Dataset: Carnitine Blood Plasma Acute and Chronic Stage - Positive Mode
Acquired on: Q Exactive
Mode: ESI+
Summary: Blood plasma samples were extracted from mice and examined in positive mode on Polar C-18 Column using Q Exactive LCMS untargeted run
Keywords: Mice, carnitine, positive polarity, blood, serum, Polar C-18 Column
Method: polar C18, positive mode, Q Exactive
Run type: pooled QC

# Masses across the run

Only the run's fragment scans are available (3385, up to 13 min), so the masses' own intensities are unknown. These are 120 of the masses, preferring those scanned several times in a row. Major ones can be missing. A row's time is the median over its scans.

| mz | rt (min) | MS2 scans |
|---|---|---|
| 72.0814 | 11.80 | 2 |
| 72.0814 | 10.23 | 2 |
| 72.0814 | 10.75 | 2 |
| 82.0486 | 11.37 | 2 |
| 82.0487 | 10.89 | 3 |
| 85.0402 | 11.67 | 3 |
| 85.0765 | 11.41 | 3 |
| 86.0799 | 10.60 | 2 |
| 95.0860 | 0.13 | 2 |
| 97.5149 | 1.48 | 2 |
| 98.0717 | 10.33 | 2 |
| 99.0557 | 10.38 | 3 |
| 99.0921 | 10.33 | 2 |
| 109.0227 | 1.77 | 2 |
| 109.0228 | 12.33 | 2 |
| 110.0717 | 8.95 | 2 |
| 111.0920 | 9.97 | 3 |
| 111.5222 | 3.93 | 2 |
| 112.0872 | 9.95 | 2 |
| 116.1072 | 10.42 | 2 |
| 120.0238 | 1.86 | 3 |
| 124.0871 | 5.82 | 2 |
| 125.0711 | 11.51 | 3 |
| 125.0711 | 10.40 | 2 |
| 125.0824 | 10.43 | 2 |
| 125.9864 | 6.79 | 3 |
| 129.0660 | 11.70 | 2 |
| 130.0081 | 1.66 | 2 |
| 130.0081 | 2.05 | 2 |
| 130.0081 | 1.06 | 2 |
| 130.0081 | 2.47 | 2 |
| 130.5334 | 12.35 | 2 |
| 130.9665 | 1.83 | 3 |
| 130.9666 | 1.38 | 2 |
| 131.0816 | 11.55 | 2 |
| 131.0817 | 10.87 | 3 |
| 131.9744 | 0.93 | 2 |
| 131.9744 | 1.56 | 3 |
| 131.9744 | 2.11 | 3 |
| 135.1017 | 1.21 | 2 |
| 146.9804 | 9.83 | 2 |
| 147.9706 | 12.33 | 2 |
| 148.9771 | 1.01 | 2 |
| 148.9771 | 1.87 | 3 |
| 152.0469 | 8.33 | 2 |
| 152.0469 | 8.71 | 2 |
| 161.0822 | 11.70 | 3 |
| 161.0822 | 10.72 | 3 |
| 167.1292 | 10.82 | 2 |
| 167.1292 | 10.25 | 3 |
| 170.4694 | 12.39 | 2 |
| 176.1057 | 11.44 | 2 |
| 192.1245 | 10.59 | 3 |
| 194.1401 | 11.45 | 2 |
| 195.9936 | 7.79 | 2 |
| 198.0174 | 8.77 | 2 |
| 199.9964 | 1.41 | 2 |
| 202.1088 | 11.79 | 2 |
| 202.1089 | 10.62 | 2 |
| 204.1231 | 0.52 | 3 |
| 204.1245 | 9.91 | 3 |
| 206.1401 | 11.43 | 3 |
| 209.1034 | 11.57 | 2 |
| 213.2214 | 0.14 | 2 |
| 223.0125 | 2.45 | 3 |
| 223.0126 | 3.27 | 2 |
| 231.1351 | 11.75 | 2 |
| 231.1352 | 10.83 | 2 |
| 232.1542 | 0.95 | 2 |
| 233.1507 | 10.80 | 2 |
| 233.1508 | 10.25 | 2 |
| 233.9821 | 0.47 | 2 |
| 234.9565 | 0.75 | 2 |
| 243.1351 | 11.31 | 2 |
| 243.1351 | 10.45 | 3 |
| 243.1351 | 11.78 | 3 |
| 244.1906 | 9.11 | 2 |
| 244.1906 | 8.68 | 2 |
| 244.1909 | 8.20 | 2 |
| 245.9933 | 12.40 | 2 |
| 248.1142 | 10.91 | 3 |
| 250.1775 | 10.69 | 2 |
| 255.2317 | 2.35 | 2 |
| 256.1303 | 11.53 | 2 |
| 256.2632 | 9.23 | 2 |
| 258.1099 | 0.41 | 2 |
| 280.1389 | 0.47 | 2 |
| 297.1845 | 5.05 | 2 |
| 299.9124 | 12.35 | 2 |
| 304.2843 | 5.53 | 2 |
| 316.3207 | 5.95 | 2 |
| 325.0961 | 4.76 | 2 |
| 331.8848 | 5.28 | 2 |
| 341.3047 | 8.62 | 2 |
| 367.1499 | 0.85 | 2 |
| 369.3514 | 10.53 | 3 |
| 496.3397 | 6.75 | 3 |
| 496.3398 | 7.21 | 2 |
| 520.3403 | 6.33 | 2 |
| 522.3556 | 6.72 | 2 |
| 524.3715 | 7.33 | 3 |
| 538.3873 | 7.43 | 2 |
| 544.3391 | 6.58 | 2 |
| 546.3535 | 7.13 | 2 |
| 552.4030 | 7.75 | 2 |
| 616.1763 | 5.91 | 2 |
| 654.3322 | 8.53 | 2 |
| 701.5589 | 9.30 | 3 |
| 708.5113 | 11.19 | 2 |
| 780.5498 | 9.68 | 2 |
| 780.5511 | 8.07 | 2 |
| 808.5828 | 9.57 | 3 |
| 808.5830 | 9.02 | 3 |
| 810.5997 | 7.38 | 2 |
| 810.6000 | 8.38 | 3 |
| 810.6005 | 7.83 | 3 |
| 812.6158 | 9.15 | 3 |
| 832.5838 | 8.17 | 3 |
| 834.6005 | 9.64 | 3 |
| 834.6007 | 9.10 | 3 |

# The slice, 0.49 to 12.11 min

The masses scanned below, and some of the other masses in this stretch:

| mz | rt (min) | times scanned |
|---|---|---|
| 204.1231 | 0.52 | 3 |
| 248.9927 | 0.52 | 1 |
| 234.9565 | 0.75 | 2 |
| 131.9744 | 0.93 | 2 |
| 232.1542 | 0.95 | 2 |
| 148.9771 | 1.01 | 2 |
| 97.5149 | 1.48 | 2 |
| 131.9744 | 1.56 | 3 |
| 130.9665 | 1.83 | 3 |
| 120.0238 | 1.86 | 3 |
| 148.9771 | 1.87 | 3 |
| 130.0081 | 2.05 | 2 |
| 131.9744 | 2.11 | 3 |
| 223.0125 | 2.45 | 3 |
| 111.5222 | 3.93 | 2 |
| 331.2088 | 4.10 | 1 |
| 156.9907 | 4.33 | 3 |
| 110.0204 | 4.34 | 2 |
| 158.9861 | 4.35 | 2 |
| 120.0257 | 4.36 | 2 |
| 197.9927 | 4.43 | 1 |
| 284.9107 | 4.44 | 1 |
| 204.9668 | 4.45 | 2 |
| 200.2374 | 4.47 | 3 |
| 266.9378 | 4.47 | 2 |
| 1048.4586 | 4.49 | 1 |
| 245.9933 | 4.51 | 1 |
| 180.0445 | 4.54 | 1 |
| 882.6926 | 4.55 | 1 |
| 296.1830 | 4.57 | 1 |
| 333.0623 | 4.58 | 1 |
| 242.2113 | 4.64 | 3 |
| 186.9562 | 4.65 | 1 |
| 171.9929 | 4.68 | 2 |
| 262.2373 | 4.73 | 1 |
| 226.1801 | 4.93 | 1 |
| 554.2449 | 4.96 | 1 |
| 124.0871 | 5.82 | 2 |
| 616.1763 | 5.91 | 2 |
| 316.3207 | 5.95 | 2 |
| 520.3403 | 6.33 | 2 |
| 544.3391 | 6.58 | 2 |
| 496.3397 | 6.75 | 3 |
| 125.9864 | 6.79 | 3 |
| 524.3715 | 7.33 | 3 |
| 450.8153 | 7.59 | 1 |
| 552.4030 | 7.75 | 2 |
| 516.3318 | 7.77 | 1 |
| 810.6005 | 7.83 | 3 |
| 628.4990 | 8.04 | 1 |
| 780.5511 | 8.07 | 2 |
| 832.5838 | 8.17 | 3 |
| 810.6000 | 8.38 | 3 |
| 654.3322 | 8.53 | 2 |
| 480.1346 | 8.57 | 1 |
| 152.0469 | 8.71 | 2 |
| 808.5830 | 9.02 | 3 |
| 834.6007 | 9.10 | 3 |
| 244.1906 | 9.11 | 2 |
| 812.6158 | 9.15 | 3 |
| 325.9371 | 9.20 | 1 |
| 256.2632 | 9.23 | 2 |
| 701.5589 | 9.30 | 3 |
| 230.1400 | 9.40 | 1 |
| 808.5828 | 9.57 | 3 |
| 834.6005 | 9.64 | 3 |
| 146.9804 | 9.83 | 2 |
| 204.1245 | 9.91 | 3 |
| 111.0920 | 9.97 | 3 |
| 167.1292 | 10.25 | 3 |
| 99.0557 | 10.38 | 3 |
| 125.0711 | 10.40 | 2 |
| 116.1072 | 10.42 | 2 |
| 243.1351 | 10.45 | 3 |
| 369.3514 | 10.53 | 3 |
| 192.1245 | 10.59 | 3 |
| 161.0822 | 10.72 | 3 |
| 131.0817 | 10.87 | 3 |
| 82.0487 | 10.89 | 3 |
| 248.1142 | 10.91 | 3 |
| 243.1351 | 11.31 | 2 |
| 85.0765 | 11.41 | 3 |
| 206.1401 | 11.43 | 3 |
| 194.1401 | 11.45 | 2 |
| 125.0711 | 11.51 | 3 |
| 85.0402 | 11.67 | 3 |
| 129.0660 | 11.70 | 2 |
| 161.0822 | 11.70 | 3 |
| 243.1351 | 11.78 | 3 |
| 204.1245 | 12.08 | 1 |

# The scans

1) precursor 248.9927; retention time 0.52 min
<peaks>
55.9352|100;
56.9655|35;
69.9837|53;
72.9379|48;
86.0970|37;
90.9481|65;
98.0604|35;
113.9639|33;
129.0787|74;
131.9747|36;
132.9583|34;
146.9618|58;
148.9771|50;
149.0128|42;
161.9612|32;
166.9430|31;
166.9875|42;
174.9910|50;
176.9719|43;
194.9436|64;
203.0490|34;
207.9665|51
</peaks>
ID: Reads as inorganic or metal-containing ion.

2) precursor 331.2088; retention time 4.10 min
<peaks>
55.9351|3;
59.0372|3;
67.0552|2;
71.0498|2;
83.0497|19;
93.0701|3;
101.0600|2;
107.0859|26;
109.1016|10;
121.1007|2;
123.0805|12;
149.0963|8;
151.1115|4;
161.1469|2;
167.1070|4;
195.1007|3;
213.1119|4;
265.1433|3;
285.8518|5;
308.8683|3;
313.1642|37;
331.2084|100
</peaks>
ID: Small ions: 149.0963 C10H13O+, 109.1016 C8H13+, 107.0859 C8H11+, 101.0600 C5H9O2+, 93.0701 C7H9+, 83.0497 C5H7O+, 71.0498 C4H7O+.

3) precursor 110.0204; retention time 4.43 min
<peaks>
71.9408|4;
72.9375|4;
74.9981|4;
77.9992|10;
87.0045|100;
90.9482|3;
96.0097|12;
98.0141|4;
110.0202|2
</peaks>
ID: Reads as inorganic or metal-containing ion. A better scan would help confirm this.

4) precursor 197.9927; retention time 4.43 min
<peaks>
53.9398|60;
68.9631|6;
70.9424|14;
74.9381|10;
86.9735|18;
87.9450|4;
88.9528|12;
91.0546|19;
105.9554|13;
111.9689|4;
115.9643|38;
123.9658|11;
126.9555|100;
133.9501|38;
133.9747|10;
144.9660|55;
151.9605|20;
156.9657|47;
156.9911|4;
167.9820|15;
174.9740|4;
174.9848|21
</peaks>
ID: Reads as inorganic or metal-containing ion.

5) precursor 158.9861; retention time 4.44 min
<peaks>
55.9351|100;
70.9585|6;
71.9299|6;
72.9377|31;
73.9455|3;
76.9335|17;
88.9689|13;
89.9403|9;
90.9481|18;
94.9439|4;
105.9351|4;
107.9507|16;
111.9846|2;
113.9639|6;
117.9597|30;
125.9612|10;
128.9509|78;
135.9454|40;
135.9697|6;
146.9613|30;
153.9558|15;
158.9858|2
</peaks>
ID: Reads as inorganic or metal-containing ion.

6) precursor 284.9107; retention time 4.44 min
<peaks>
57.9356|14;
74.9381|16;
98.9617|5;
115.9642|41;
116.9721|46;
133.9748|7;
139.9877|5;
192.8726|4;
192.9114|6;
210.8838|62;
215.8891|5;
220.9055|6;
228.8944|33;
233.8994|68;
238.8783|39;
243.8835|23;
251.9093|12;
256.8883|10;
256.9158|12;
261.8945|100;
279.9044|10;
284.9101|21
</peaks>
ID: Reads as inorganic or metal-containing ion.

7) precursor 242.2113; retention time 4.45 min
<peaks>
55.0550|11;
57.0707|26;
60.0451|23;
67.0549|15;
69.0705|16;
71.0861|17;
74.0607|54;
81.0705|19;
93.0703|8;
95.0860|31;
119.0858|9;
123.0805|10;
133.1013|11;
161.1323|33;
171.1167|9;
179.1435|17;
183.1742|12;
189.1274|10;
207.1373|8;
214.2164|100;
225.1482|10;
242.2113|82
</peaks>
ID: Ion formula probably C14H28NO2+.
Fragment ions:
- m/z 242.2113 C14H28NO2+ (precursor)
- m/z 214.2164 C13H28NO+
- m/z 183.1742 C12H23O+
- m/z 179.1435 C12H19O+
- m/z 161.1323 C12H17+
- m/z 133.1013 C10H13+
- m/z 123.0805 C8H11O+
- m/z 119.0858 C9H11+
- m/z 95.0860 C7H11+
- m/z 93.0703 C7H9+
- m/z 81.0705 C6H9+
- m/z 74.0607 C3H8NO+
- m/z 71.0861 C5H11+
- m/z 69.0705 C5H9+
- m/z 67.0549 C5H7+
- m/z 60.0451 C2H6NO+
- m/z 57.0707 C4H9+
- m/z 55.0550 C4H7+

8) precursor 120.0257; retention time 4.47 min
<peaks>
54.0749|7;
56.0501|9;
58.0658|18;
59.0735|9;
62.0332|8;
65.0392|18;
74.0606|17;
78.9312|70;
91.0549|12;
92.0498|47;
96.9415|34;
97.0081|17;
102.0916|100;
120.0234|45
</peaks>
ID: No annotation.

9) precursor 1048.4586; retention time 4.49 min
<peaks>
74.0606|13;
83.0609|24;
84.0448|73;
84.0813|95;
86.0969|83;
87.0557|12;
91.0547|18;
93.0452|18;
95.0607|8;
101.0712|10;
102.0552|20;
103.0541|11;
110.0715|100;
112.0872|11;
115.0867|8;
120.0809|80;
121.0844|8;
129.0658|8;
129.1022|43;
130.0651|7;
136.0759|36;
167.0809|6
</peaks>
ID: Small ions: 136.0759 C8H10NO+, 130.0651 C9H8N+, 129.0658 C5H9N2O2+, 120.0809 C8H10N+, 115.0867 C5H11N2O+, 112.0872 C5H10N3+, 110.0715 C5H8N3+, 103.0541 C8H7+, 102.0552 C4H8NO2+, 101.0712 C4H9N2O+, 95.0607 C5H7N2+, 93.0452 C5H5N2+, 91.0547 C7H7+, 87.0557 C3H7N2O+, 86.0969 C5H12N+, 84.0813 C5H10N+, 84.0448 C4H6NO+, 83.0609 C4H7N2+, 74.0606 C3H8NO+. Commonly read as 136.0759 (tyrosine immonium), 120.0809 (phenylalanine immonium), 110.0715 (histidine immonium), though other structures fit.

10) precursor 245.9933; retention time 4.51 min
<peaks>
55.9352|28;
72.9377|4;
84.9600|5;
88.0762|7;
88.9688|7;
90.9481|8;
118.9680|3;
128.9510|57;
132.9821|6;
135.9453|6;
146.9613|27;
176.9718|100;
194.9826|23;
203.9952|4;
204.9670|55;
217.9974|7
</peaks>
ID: Reads as inorganic or metal-containing ion.

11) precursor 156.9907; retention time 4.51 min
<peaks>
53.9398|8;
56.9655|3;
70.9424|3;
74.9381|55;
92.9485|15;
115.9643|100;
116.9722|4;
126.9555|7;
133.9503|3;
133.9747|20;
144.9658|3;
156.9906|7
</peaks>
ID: Reads as inorganic or metal-containing ion.

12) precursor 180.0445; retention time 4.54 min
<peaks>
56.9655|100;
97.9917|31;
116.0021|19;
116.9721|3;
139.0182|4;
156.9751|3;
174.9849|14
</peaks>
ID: Reads as calcium adduct ion (CaC6H10N3O+).

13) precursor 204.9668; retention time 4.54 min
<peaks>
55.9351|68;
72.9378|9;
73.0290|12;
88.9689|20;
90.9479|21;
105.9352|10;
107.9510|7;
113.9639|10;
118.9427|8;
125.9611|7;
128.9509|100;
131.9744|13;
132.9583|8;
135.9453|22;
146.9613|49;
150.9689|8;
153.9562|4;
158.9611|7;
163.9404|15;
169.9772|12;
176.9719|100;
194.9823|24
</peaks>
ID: Reads as inorganic or metal-containing ion.

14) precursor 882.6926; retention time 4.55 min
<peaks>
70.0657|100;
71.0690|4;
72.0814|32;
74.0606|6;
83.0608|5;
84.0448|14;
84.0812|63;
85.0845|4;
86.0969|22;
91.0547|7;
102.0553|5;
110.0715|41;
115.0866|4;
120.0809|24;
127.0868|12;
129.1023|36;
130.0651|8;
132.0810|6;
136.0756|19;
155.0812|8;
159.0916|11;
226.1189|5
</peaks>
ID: Small ions: 159.0916 C10H11N2+, 132.0810 C9H10N+, 130.0651 C9H8N+, 127.0868 C6H11N2O+, 120.0809 C8H10N+, 110.0715 C5H8N3+, 91.0547 C7H7+, 86.0969 C5H12N+, 84.0812 C5H10N+, 84.0448 C4H6NO+, 83.0608 C4H7N2+, 74.0606 C3H8NO+, 72.0814 C4H10N+, 70.0657 C4H8N+. Commonly read as 120.0809 (phenylalanine immonium), 110.0715 (histidine immonium), 86.0969 (leucine or isoleucine immonium), though other structures fit.

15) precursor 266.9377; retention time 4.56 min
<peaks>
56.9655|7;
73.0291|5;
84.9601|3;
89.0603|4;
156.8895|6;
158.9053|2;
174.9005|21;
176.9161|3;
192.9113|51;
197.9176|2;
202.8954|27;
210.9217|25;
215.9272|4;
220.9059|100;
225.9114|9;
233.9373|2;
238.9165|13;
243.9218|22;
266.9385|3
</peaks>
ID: Reads as inorganic or metal-containing ion.

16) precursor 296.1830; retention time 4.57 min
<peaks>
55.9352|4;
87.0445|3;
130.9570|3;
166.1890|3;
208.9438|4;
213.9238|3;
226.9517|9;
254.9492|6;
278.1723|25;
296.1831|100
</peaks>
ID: Ion formula probably C14H27NNaO4+.

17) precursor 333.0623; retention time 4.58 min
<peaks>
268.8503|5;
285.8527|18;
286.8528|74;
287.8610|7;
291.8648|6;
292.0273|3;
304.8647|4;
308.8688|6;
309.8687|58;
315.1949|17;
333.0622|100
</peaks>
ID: Reads as inorganic or metal-containing ion.

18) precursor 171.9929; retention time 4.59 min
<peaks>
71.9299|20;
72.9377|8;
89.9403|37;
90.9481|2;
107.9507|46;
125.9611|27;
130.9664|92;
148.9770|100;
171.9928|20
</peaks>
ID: Reads as inorganic or metal-containing ion.

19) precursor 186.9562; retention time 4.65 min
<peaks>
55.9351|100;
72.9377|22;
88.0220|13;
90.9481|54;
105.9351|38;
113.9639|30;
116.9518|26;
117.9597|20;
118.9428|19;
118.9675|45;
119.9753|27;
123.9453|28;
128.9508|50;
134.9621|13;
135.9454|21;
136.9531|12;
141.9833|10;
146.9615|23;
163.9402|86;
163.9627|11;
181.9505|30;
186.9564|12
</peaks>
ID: Reads as inorganic or metal-containing ion.

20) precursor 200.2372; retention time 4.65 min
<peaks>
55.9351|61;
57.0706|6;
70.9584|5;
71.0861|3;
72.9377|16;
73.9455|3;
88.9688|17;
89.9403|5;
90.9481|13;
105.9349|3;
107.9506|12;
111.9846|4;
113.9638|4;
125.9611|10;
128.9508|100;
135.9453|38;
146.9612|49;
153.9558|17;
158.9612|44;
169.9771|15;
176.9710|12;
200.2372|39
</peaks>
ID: Ion formula probably C13H30N+. This spectrum alone may not be enough to confirm it. Much of the strong signal is not assigned to this ion.

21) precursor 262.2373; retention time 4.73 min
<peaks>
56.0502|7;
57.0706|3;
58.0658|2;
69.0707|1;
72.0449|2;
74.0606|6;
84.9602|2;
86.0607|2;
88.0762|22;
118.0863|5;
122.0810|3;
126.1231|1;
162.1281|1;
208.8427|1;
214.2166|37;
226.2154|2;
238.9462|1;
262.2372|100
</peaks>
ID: [M+H]+ of C14H31NO3; a weak lead is N,N-bis(2-hydroxyethyl)decan-1-amine oxide, CCCCCCCCCC[N+]([O-])(CCO)CCO or something close to it.
Fragment ions:
- m/z 262.2372 C14H32NO3+ (precursor)
- m/z 214.2166 C13H28NO+
- m/z 122.0810 C4H12NO3+
- m/z 118.0863 C5H12NO2+
- m/z 88.0762 C4H10NO+
- m/z 86.0607 C4H8NO+
- m/z 74.0606 C3H8NO+
- m/z 72.0449 C3H6NO+
- m/z 58.0658 C3H8N+
- m/z 57.0706 C4H9+
- m/z 56.0502 C3H6N+

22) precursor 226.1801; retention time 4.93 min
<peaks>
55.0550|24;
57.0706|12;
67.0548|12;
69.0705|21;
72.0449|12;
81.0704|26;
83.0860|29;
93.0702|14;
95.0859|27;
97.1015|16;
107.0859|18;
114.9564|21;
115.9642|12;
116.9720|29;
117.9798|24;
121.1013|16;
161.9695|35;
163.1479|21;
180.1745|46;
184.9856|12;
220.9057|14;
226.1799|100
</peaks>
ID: Ion formula probably C13H24NO2+.
Chance of each structure for C13H25NO3 [M+H-H2O]+:
- 13-amino-13-oxotridecanoic acid, NC(=O)CCCCCCCCCCCC(=O)O (in silico), p=0.11
- something else, p=0.89
Fragment ions:
- m/z 226.1799 C13H24NO2+ (precursor)
- m/z 180.1745 C12H22N+
- m/z 163.1479 C12H19+
- m/z 121.1013 C9H13+
- m/z 107.0859 C8H11+
- m/z 97.1015 C7H13+
- m/z 95.0859 C7H11+
- m/z 93.0702 C7H9+
- m/z 83.0860 C6H11+
- m/z 81.0704 C6H9+
- m/z 72.0449 C3H6NO+
- m/z 69.0705 C5H9+
- m/z 67.0548 C5H7+
- m/z 57.0706 C4H9+
- m/z 55.0550 C4H7+

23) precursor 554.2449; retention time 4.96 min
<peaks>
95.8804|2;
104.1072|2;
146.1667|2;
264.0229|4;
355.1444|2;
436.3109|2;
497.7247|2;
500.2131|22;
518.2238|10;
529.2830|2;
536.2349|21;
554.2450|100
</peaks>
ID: Formula candidates: C28H41KN3O4S+ 0.12. Precursor loses H2O to 536.2349, 2 H2O to 518.2238, 3 H2O to 500.2131. Small ions: 104.1072 C5H14NO+.

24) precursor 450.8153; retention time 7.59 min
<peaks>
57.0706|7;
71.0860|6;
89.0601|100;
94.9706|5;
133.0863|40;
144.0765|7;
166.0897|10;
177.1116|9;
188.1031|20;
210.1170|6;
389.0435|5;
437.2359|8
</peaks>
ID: Small ions: 144.0765 C5H10N3O2+, 133.0863 C6H13O3+, 89.0601 C4H9O2+, 71.0860 C5H11+, 57.0706 C4H9+. Commonly read as 133.0863 (polyethylene glycol unit), 89.0601 (polyethylene glycol unit), though other structures fit.

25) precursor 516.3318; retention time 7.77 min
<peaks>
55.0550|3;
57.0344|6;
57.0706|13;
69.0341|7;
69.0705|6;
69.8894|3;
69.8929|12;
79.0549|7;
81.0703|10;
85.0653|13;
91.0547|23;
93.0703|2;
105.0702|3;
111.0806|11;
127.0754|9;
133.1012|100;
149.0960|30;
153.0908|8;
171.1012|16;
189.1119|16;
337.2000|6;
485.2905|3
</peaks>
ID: Likely formula C30H42O6 ([M+NH4]+, ion C30H46NO6+).
Fragment ions:
- m/z 189.1119 C9H17O4+
- m/z 171.1012 C9H15O3+
- m/z 153.0908 C9H13O2+
- m/z 149.0960 C10H13O+
- m/z 133.1012 C10H13+
- m/z 127.0754 C7H11O2+
- m/z 111.0806 C7H11O+
- m/z 91.0547 C7H7+
- m/z 85.0653 C5H9O+
- m/z 81.0703 C6H9+
- m/z 79.0549 C6H7+
- m/z 69.0705 C5H9+
- m/z 69.0341 C4H5O+
- m/z 57.0706 C4H9+
- m/z 57.0344 C3H5O+

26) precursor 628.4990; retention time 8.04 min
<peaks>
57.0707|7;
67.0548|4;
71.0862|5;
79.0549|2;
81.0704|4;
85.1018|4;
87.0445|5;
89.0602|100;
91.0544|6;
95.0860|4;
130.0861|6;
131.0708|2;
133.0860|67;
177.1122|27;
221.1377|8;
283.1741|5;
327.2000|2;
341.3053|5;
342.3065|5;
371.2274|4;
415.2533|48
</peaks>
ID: [M+NH4]+ of C32H66O10; a weak lead is CCCCCCCCCCCCCCOCCOCCOCCOCCOCCOCCOCCOCCOCCO or something close to it. Class: Organooxygen compounds.
Fragment ions:
- m/z 415.2533 C18H39O10+
- m/z 371.2274 C16H35O9+
- m/z 341.3053 C21H41O3+
- m/z 177.1122 C8H17O4+
- m/z 133.0860 C6H13O3+
- m/z 91.0544 C7H7+
- m/z 89.0602 C4H9O2+
- m/z 87.0445 C4H7O2+
- m/z 85.1018 C6H13+
- m/z 81.0704 C6H9+
- m/z 71.0862 C5H11+
- m/z 67.0548 C5H7+
- m/z 57.0707 C4H9+

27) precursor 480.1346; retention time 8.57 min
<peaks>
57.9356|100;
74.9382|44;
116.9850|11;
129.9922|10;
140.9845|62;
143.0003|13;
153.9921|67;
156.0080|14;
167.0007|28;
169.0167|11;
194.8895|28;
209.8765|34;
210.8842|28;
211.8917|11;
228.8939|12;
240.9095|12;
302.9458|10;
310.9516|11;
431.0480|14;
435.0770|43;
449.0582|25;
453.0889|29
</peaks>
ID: Precursor loses C2H7N to 435.0770.

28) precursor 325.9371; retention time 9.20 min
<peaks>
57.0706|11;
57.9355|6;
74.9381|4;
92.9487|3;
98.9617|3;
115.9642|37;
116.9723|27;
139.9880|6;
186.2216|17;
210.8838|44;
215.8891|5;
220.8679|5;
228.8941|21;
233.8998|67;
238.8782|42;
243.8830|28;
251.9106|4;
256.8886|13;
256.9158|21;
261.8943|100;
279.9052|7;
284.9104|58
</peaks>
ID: Reads as inorganic or metal-containing ion.

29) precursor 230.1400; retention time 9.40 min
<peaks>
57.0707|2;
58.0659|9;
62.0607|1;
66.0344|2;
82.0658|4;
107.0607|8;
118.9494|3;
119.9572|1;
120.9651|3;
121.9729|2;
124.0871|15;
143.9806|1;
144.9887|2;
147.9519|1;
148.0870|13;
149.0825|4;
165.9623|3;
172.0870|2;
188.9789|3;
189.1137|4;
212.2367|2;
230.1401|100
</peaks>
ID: Ion formula probably C12H16N5+.
Fragment ions:
- m/z 230.1401 C12H16N5+ (precursor)
- m/z 189.1137 C10H13N4+
- m/z 172.0870 C10H10N3+
- m/z 149.0825 C7H9N4+
- m/z 148.0870 C8H10N3+
- m/z 124.0871 C6H10N3+
- m/z 107.0607 C6H7N2+
- m/z 82.0658 C5H8N+
- m/z 66.0344 C4H4N+
- m/z 58.0659 C3H8N+
- m/z 57.0707 C4H9+

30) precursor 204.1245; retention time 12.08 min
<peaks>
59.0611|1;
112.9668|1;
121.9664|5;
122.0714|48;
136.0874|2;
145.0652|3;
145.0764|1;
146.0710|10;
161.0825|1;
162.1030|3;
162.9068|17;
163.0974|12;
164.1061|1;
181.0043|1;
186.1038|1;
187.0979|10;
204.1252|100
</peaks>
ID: Likely formula C10H13N5 ([M+H]+, ion C10H14N5+).
Fragment ions:
- m/z 204.1252 C10H14N5+ (precursor)
- m/z 187.0979 C10H11N4+
- m/z 163.0974 C8H11N4+
- m/z 162.1030 C9H12N3+
- m/z 146.0710 C8H8N3+
- m/z 136.0874 C7H10N3+
- m/z 122.0714 C6H8N3+

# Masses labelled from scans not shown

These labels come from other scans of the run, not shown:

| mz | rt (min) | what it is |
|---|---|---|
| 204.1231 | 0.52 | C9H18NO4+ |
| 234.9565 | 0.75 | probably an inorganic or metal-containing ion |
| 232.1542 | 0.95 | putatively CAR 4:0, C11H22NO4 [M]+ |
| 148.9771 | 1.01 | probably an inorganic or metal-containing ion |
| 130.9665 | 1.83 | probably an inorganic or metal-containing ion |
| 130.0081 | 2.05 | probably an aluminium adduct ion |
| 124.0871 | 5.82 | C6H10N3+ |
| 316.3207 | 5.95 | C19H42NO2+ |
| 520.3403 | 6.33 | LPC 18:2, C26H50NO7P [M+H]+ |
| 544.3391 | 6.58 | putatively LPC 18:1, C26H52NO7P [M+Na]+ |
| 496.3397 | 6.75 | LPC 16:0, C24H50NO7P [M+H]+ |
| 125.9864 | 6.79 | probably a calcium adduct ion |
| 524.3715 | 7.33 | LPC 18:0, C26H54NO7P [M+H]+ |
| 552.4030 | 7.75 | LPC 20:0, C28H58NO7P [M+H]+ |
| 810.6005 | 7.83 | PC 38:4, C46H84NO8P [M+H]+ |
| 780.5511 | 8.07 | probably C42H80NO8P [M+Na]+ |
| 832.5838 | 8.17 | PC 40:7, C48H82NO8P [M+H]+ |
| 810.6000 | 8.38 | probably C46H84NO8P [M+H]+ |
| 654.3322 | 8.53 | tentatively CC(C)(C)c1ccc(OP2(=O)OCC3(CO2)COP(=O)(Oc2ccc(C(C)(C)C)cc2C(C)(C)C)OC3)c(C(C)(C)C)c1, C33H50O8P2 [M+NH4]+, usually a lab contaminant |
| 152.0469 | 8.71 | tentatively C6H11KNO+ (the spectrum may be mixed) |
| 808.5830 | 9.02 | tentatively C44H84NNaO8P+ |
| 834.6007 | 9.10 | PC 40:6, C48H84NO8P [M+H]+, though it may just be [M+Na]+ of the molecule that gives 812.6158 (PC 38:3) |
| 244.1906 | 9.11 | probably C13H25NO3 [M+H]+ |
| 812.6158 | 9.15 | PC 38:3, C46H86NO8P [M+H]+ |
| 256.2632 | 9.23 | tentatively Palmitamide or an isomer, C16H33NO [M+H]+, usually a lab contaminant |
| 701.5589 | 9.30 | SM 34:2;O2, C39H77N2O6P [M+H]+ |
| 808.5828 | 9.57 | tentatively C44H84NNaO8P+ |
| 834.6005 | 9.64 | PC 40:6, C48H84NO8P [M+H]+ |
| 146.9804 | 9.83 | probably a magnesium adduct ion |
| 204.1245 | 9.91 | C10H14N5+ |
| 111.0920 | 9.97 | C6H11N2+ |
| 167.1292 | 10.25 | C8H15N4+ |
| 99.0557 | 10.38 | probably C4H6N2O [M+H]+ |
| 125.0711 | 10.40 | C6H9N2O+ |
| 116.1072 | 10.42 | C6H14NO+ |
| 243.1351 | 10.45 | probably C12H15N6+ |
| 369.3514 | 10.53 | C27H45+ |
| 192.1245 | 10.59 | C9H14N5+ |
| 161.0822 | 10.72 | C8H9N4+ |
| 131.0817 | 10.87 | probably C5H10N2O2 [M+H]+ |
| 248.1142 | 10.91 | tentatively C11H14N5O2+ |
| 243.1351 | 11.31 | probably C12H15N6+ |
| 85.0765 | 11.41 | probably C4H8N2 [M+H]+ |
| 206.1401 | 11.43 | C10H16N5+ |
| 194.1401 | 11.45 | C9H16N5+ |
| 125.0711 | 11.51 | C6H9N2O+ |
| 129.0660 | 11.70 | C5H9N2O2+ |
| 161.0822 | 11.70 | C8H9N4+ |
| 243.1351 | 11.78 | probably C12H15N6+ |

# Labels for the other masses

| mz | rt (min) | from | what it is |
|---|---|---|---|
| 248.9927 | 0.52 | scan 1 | probably an inorganic or metal-containing ion |
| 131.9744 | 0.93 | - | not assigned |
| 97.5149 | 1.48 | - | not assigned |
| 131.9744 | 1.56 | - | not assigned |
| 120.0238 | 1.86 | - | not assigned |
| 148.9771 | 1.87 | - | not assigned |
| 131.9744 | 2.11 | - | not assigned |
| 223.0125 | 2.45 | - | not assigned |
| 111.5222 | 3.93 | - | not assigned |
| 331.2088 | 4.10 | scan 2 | not assigned |
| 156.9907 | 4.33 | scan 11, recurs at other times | probably an inorganic or metal-containing ion (perhaps background, or a peak's tail) |
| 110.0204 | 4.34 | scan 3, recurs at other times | probably an inorganic or metal-containing ion (perhaps background, or a peak's tail) |
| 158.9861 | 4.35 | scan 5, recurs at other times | probably an inorganic or metal-containing ion (perhaps background, or a peak's tail) |
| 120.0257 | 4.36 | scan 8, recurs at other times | not assigned (perhaps background, or a peak's tail) |
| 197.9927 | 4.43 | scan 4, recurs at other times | probably an inorganic or metal-containing ion (perhaps background, or a peak's tail) |
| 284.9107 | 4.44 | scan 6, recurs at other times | probably an inorganic or metal-containing ion (perhaps background, or a peak's tail) |
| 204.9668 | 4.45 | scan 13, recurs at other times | probably an inorganic or metal-containing ion (perhaps background, or a peak's tail) |
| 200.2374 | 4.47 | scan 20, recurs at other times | tentatively C13H30N+ (the spectrum may be mixed) (perhaps background, or a peak's tail) |
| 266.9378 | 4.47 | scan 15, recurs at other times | probably an inorganic or metal-containing ion (perhaps background, or a peak's tail) |
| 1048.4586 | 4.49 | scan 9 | not assigned |
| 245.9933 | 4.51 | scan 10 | probably an inorganic or metal-containing ion |
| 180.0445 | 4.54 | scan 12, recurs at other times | probably a calcium adduct ion (perhaps background, or a peak's tail) |
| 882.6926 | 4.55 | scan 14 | not assigned |
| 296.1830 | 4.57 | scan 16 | tentatively C14H27NNaO4+ |
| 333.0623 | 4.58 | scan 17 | probably an inorganic or metal-containing ion |
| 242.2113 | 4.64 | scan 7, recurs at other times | tentatively C14H28NO2+ (perhaps background, or a peak's tail) |
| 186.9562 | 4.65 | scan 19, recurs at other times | probably an inorganic or metal-containing ion (perhaps background, or a peak's tail) |
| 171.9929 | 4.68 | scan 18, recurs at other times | probably an inorganic or metal-containing ion (perhaps background, or a peak's tail) |
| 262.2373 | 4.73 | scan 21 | tentatively N,N-bis(2-hydroxyethyl)decan-1-amine oxide or an isomer, C14H31NO3 [M+H]+, usually a lab contaminant |
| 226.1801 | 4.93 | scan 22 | tentatively C13H24NO2+ |
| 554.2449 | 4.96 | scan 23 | not assigned |
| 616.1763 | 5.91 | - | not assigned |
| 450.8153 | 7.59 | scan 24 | not assigned |
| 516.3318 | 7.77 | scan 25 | probably C30H42O6 [M+NH4]+ |
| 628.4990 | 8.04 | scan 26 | tentatively CCCCCCCCCCCCCCOCCOCCOCCOCCOCCOCCOCCOCCOCCO or an isomer, C32H66O10 [M+NH4]+, usually a lab contaminant |
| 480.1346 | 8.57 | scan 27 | not assigned |
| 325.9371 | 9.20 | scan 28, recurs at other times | probably an inorganic or metal-containing ion (perhaps background, or a peak's tail) |
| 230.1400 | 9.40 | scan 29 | tentatively C12H16N5+ |
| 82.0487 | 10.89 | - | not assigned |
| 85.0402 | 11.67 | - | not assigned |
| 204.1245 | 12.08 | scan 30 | probably C10H13N5 [M+H]+ |